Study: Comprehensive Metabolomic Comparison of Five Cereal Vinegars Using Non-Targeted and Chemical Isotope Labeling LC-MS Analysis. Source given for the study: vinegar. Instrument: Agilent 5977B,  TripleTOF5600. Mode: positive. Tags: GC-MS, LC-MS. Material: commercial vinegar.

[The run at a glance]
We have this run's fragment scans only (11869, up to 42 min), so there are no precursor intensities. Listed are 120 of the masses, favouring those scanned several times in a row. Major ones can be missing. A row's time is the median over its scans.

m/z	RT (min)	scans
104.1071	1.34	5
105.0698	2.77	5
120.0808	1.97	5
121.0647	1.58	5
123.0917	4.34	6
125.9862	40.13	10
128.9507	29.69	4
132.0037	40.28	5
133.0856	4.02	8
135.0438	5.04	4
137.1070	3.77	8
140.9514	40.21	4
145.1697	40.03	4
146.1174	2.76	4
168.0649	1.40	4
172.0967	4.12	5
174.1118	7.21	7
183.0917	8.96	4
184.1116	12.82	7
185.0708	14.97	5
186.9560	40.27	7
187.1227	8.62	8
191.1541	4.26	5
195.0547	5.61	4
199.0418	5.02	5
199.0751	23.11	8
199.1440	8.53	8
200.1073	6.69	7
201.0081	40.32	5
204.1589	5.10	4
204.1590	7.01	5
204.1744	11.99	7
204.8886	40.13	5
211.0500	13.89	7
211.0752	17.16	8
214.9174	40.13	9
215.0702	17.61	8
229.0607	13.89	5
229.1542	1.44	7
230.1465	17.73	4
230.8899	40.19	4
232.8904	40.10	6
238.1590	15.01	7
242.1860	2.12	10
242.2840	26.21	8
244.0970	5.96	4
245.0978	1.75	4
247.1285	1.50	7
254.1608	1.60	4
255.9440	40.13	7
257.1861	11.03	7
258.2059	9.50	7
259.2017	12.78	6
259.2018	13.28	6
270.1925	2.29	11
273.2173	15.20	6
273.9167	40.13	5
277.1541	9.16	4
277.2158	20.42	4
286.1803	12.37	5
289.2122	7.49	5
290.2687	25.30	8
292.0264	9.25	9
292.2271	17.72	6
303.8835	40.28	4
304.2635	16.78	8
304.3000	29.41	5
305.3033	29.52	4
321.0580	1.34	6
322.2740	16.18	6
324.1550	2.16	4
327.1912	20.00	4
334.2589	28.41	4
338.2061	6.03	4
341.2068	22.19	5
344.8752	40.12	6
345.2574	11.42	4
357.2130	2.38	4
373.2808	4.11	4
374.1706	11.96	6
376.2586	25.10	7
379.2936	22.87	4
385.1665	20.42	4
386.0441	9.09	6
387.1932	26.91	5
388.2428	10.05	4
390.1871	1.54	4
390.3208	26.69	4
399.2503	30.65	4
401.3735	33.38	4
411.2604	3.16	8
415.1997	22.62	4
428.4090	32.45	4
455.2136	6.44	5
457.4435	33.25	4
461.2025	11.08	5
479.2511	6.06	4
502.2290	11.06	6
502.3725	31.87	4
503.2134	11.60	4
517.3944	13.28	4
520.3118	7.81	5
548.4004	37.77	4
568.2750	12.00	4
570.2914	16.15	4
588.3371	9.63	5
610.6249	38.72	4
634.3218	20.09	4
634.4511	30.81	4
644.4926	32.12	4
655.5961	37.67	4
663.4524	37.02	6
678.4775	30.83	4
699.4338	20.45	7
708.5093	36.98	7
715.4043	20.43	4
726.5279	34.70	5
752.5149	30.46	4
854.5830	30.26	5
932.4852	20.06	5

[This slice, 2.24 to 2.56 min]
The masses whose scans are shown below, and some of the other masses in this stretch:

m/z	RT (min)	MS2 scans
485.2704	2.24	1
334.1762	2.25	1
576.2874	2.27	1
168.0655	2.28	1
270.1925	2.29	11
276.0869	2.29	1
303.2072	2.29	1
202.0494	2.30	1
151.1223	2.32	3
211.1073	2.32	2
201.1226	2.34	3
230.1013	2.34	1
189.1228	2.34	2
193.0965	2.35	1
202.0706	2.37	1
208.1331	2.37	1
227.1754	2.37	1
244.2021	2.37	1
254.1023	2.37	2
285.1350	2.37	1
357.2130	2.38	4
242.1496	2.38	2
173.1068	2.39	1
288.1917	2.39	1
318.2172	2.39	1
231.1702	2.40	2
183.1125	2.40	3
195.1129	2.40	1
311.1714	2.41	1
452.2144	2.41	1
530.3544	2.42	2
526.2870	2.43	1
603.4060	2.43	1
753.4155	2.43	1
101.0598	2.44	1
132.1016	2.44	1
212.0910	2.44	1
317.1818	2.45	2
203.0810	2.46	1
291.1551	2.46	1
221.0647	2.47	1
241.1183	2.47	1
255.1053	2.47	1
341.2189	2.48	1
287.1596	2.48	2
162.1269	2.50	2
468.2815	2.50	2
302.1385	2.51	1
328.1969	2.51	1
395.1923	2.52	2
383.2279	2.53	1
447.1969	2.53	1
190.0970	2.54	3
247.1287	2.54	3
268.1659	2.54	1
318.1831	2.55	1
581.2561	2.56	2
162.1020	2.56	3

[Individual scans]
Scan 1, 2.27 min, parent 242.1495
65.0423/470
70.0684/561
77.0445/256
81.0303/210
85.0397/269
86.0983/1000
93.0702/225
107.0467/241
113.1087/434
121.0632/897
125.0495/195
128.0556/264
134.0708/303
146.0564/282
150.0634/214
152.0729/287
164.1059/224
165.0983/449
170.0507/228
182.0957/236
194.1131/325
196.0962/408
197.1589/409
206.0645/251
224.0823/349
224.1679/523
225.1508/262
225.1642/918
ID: Mass differences fit C5H7NO3 to 113.1087. Ion formula probably C11H20N3O3+. Another ion of the same compound would help confirm this. Much of the strong signal is not assigned to this ion.

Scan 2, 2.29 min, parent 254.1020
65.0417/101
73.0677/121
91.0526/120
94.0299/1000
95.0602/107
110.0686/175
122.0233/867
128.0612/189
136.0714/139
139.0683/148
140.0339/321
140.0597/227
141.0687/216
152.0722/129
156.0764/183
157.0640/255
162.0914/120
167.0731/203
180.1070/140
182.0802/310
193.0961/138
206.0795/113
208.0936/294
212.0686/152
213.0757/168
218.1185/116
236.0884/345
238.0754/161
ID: Ion C12H16NO5+, likely [M+H]+ of C12H15NO5; structure open. (p = 0.81)

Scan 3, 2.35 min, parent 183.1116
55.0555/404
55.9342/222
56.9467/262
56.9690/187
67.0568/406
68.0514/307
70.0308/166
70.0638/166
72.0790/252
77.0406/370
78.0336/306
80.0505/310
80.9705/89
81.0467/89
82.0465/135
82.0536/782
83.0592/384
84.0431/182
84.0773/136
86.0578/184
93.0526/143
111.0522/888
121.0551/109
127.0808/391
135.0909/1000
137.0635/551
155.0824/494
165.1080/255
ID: Ion formula probably C9H15N2O2+.

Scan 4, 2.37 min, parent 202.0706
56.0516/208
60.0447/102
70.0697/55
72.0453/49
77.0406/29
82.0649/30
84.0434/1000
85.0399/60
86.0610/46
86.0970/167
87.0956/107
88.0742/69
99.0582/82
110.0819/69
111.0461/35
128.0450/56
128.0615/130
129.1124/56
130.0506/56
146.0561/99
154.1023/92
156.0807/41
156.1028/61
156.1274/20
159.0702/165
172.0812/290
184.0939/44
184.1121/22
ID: Ion formula probably C8H12NO5+. (p = 0.57) Likely class: Carboxylic acids and derivatives.

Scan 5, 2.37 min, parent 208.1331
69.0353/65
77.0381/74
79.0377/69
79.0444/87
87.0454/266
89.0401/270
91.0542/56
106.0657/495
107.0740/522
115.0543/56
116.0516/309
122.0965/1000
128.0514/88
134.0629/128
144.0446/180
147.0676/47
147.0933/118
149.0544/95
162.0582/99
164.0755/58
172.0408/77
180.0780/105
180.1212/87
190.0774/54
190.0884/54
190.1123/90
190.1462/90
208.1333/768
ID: Ion formula probably C12H18NO2+. A better scan would help confirm this. (p = 0.85)

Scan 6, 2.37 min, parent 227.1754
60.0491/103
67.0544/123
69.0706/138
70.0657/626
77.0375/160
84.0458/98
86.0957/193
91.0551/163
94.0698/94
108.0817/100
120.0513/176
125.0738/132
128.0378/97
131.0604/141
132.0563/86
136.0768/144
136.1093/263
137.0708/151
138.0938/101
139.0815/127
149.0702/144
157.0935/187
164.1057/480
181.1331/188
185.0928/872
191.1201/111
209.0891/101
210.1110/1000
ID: Mass differences fit C2H6O to 181.1331. Ion formula probably C12H23N2O2+. This spectrum alone may not be enough to confirm it. Much of the strong signal is not assigned to this ion.

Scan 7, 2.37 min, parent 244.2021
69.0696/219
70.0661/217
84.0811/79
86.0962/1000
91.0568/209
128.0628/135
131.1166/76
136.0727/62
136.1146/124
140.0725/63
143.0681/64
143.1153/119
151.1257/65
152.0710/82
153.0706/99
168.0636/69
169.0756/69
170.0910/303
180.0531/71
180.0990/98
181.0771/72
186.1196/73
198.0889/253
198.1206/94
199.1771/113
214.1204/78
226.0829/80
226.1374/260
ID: Fragments with one fitting formula: 86.0962 C5H12N+, 84.0811 C5H10N+, 70.0661 C4H8N+, 69.0696 C5H9+. Commonly read as 86.0962 (leucine or isoleucine immonium), 70.0661 (proline immonium), though other structures fit. No formula scored well. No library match.

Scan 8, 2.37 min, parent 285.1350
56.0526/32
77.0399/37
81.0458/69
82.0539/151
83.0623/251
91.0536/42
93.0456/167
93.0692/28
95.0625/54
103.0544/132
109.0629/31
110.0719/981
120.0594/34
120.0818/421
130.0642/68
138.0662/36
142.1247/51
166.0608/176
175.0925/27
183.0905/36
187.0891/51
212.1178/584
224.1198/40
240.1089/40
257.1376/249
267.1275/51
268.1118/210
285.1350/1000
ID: Tentatively CYCLO(-HIS-PHE), O=C1NC(Cc2cnc[nH]2)C(=O)NC1Cc1ccccc1 or a related isomer (C15H16N4O2, [M+H]+). (p = 0.70) Likely class: Carboxylic acids and derivatives.

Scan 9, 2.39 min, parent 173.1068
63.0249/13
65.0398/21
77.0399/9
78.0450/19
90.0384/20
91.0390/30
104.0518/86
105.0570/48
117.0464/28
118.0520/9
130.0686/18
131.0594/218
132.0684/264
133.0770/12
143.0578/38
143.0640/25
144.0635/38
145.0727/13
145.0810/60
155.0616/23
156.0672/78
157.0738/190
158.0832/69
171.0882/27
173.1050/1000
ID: Mass differences fit C3H6 to 131.0594. Fragments with one fitting formula: 65.0398 C5H5+. No formula scored well. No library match.

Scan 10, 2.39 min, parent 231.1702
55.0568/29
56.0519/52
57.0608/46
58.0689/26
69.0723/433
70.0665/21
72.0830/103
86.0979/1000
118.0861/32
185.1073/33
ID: Ion formula probably C11H23N2O3+. Another ion of the same compound would help confirm this.

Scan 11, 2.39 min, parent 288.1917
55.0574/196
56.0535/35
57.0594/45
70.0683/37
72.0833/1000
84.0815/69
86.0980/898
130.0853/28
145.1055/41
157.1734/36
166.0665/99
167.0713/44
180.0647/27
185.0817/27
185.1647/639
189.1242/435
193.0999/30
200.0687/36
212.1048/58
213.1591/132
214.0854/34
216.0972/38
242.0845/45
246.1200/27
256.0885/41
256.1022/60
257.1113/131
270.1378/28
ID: Mass differences fit C2H5NO2 to 213.1591. Fragments with one fitting formula: 84.0815 C5H10N+. No formula scored well. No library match.

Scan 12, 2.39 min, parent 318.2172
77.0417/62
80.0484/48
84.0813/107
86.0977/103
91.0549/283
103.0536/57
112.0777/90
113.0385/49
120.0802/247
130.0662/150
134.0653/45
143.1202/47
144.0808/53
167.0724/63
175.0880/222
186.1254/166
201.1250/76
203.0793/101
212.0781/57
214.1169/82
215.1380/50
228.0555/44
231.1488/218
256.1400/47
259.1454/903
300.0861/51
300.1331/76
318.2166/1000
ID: Mass differences fit C3H9N to 259.1454. Fragments with one fitting formula: 144.0808 C10H10N+, 130.0662 C9H8N+, 91.0549 C7H7+, 86.0977 C5H12N+, 84.0813 C5H10N+. Commonly read as 130.0662 (indole methylene), 91.0549 (benzyl or tropylium), though other structures fit. Formula candidates: C18H28N3O2+ 0.38. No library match.

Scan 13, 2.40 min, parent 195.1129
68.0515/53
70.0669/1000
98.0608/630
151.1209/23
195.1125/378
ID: Composition C10H15N2O2+; not identified further. A better scan would help confirm this.

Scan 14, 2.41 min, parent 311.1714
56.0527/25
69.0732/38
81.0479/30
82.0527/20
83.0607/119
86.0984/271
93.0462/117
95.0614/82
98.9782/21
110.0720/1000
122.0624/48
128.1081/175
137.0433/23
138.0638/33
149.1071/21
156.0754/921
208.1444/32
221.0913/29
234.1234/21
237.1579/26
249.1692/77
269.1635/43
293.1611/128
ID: Ion C14H23N4O4+, likely [M+H]+ of C14H22N4O4; structure open. (p = 0.97) Likely class: Carboxylic acids and derivatives.

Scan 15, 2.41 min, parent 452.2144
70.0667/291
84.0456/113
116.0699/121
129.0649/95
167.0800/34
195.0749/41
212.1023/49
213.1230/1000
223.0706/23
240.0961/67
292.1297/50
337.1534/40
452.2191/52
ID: Ion C20H30N5O7+, likely [M+H]+ of C20H29N5O7; structure open. (p = 0.99). Likely class: Polypeptides.
Ranked candidates for C20H29N5O7 [M+H]+: NC(=O)CCC(NC(=O)C1CCC(=O)N1)C(=O)N1CCCC1C(=O)N1CCCC1C(=O)O (in silico), p=0.21; not listed, p=0.79

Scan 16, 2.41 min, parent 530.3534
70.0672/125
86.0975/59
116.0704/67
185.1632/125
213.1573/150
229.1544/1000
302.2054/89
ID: Fragments with one fitting formula: 116.0704 C5H10NO2+, 86.0975 C5H12N+. No formula scored well. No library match.

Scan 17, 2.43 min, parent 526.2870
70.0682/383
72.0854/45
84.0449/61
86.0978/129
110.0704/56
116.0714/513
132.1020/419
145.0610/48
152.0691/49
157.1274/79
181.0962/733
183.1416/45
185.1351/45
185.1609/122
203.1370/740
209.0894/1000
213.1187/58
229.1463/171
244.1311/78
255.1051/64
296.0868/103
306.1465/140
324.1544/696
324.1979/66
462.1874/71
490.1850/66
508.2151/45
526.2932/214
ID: Fragments with one fitting formula: 116.0714 C5H10NO2+, 84.0449 C4H6NO+. No formula scored well. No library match.

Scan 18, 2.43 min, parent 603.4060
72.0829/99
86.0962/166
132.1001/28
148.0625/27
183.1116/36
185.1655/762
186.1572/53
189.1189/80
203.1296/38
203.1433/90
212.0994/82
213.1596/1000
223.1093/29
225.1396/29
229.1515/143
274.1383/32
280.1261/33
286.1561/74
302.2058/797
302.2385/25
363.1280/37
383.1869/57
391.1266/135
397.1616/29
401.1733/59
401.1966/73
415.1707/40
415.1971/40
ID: Composition C28H55N6O8+; not identified further. (p = 0.99)

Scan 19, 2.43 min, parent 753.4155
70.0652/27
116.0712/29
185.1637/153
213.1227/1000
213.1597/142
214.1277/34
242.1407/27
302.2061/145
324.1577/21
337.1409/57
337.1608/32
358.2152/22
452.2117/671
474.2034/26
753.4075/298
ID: No formula scored well. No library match.

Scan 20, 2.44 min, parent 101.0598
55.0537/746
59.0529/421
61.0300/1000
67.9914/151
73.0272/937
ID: Mass differences fit CH2O2 to 55.0537. Fragments with one fitting formula: 73.0272 C3H5O2+, 55.0537 C4H7+. No formula scored well. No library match.

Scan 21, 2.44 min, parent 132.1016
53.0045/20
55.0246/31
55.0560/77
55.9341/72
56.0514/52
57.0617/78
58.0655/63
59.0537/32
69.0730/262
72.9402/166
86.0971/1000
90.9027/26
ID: Mass differences fit CH2O2 to 86.0971. Tentatively Isoleucine, CCC(C)C(N)C(=O)O or a related isomer (C6H13NO2, [M+H]+). (p = 0.62) Likely class: Carboxylic acids and derivatives. A better scan would help confirm this.

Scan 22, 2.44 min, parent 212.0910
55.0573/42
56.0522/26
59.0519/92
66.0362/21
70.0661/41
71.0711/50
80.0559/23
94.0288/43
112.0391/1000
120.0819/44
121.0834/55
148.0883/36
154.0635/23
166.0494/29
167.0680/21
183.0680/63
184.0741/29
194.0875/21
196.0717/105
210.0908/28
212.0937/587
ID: Ion C10H14NO4+, likely [M+H]+ of C10H13NO4; structure open. (p = 0.81)

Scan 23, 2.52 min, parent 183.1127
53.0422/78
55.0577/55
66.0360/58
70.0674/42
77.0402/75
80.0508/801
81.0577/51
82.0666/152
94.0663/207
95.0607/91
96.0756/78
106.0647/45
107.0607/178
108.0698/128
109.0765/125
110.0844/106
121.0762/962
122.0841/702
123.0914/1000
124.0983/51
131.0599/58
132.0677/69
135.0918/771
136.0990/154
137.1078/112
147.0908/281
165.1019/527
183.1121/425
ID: Composition C9H15N2O2+; not identified further. (p = 0.99) Likely class: Diazines. May be an in-source fragment.

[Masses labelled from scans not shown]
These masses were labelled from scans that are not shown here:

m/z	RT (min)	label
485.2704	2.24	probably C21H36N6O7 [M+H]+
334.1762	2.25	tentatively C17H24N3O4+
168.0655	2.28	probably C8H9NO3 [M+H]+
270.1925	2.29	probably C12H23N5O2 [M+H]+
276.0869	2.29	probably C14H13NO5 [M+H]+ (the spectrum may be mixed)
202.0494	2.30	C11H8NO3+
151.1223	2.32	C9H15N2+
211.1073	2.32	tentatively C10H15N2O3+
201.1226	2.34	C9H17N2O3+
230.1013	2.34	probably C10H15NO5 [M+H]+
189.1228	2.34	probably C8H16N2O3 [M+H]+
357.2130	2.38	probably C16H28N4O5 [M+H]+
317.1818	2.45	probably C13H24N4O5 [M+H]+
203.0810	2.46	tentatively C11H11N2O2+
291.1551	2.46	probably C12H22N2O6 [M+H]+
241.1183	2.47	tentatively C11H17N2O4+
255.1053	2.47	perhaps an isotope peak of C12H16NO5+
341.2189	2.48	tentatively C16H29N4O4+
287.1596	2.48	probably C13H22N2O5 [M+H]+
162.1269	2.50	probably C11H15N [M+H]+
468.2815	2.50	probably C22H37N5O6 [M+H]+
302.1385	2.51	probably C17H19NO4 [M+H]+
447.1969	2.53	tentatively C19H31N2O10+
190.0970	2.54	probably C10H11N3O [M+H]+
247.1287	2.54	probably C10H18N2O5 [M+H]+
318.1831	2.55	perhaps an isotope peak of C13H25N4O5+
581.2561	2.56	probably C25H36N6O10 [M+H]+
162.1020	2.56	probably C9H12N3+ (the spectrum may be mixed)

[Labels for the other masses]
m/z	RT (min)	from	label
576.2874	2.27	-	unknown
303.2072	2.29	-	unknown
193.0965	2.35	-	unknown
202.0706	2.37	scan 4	tentatively C8H12NO5+
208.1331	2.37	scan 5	tentatively C12H18NO2+
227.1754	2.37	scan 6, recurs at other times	tentatively C12H23N2O2+ (the spectrum may be mixed) (perhaps background, or a peak's tail)
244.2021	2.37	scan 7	unknown
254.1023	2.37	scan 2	probably C12H15NO5 [M+H]+
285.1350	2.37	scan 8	tentatively CYCLO(-HIS-PHE) or an isomer, C15H16N4O2 [M+H]+
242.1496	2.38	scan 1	tentatively C11H20N3O3+ (the spectrum may be mixed)
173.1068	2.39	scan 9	unknown
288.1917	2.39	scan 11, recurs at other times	unknown (perhaps background, or a peak's tail)
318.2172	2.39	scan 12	unknown
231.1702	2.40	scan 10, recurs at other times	tentatively C11H23N2O3+ (perhaps background, or a peak's tail)
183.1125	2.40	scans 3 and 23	tentatively C9H15N2O2+
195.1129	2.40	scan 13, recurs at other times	probably C10H15N2O2+ (perhaps background, or a peak's tail)
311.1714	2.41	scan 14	probably C14H22N4O4 [M+H]+
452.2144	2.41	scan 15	probably C20H29N5O7 [M+H]+
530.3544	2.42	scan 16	unknown
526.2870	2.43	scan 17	unknown
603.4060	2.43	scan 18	C28H55N6O8+
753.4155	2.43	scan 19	unknown
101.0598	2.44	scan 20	unknown
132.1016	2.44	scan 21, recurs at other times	tentatively Isoleucine or an isomer, C6H13NO2 [M+H]+ (perhaps background, or a peak's tail)
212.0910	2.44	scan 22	probably C10H13NO4 [M+H]+
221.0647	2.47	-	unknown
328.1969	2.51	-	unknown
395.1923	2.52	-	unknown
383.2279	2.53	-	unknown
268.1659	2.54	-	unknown